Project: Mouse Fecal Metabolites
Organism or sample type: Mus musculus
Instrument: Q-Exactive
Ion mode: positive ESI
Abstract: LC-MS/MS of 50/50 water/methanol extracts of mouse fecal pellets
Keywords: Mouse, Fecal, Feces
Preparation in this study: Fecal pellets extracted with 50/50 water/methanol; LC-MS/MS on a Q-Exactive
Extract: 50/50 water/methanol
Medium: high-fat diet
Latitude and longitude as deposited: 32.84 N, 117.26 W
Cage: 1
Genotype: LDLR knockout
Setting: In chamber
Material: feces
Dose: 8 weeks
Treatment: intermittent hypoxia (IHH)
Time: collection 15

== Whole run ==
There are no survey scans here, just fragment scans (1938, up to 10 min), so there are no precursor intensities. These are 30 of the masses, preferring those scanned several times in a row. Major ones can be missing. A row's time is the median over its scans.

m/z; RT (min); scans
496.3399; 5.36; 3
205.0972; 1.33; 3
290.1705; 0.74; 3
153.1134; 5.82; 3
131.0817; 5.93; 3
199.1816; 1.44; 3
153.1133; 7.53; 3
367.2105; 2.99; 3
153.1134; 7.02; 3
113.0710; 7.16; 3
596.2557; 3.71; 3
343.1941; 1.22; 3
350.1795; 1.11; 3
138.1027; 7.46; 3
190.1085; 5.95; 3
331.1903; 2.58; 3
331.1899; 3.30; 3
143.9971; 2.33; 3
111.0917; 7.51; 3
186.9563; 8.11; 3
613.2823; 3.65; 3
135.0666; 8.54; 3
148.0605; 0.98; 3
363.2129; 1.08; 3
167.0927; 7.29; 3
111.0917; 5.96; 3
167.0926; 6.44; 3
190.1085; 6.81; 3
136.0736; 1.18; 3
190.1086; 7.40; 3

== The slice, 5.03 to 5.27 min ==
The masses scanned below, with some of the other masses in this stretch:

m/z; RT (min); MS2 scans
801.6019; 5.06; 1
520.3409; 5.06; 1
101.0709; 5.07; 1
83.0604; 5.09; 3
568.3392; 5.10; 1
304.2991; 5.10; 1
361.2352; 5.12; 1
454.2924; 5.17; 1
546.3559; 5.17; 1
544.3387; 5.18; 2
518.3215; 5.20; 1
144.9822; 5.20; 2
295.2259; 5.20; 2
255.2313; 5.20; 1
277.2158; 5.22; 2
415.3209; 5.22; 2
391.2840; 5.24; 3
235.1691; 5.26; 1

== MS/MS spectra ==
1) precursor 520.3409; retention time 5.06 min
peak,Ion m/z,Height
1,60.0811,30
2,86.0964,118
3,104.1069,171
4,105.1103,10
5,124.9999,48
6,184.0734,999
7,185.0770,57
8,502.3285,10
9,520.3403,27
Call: lysophosphatidylcholine; LPC 18:2; C26H50NO7P; [M+H]+. Double-bond position and branching are not determined.
Annotated peaks: 520.3403: C26H51NO7P+ (precursor); 184.0734: C5H15NO4P+; 124.9999: C2H6O4P+; 104.1069: C5H14NO+; 86.0964: C5H12N+

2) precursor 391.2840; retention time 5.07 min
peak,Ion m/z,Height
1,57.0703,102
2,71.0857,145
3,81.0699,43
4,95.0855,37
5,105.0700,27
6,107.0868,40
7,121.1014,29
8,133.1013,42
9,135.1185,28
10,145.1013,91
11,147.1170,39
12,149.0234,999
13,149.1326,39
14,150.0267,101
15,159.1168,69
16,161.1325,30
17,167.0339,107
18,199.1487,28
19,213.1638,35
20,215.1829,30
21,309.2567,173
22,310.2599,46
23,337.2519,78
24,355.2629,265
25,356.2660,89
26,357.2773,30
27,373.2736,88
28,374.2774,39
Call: Ion formula C24H39O4+; adduct and structure open.
Annotated peaks: 373.2736: C24H37O3+ loss of H2O; 355.2629: C24H35O2+ loss of 2 H2O; 337.2519: C24H33O+ loss of 3 H2O; 309.2567: C23H33+; 167.0339: C8H7O4+; 159.1168: C12H15+; 149.0234: C8H5O3+; 145.1013: C11H13+; 133.1013: C10H13+; 81.0699: C6H9+; 71.0857: C5H11+; 57.0703: C4H9+

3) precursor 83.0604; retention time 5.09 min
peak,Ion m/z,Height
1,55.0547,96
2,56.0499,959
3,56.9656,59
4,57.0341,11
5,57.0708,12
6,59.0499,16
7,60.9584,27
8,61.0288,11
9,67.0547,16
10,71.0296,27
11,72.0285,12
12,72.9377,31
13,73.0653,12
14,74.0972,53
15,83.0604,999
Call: Ion C4H7N2+, likely [M+H]+ of C4H6N2; structure open.
Annotated peaks: 83.0604: C4H7N2+ (precursor); 56.0499: C3H6N+ loss of HCN
Structure candidates for C4H6N2 [M+H]+, most likely first: Fomepizole, Cc1cn[nH]c1 (48%); 4-methylimidazole, Cc1cnc[nH]1 (6%); other (46%)

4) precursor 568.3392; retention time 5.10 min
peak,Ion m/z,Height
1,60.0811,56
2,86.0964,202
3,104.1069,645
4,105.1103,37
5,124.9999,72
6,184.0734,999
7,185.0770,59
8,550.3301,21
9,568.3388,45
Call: Fragments are those of a lysophosphatidylcholine. Mass fits LPC 22:6, C30H50NO7P, as [M+H]+.
Annotated peaks: 568.3388: C30H51NO7P+ (precursor); 184.0734: C5H15NO4P+; 124.9999: C2H6O4P+; 104.1069: C5H14NO+; 86.0964: C5H12N+; 60.0811: C3H10N+

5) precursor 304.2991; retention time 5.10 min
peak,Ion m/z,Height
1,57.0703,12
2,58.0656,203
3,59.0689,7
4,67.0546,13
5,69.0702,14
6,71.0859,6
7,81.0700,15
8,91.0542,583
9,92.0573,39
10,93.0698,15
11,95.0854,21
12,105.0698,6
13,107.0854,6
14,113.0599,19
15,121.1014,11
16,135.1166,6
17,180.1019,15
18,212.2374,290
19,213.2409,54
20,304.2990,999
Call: Benzododecinium, CCCCCCCCCCCC[N+](C)(C)Cc1ccccc1 or a close isomer (C21H38N, [M]+).
Annotated peaks: 304.2990: C21H38N+ (precursor); 212.2374: C14H30N+ loss of C7H8; 91.0542: C7H7+; 58.0656: C3H8N+

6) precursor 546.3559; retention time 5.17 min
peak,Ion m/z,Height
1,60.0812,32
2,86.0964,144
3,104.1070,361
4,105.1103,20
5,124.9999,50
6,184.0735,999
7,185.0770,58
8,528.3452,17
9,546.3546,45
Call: [M+H]+ of LPC 20:3, C28H52NO7P (rule-based lipid annotation).
Annotated peaks: 546.3546: C28H53NO7P+ (precursor); 184.0735: C5H15NO4P+; 124.9999: C2H6O4P+; 104.1070: C5H14NO+; 86.0964: C5H12N+

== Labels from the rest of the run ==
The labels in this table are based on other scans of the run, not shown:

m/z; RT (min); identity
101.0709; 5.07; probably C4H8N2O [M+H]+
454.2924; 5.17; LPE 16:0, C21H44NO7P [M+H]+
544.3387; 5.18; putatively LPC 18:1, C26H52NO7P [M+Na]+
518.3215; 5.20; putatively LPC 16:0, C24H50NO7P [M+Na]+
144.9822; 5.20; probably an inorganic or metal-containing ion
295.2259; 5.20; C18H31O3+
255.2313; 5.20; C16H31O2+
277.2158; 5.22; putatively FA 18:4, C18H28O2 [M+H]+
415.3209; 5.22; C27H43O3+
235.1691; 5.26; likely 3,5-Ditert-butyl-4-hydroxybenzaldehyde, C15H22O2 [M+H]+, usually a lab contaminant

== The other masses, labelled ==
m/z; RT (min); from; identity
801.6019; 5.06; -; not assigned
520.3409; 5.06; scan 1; LPC 18:2, C26H50NO7P [M+H]+
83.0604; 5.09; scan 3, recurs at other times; probably C4H6N2 [M+H]+ (perhaps background, or a peak's tail)
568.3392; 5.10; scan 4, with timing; LPC 22:6, C30H50NO7P [M+H]+, though it may just be [M+Na]+ of the molecule that gives 546.3559 (LPC 20:3)
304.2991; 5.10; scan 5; Benzododecinium or an isomer, C21H38N [M]+, usually a lab contaminant
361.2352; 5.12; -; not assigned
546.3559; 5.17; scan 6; LPC 20:3, C28H52NO7P [M+H]+
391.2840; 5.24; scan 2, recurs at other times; C24H39O4+ (perhaps background, or a peak's tail)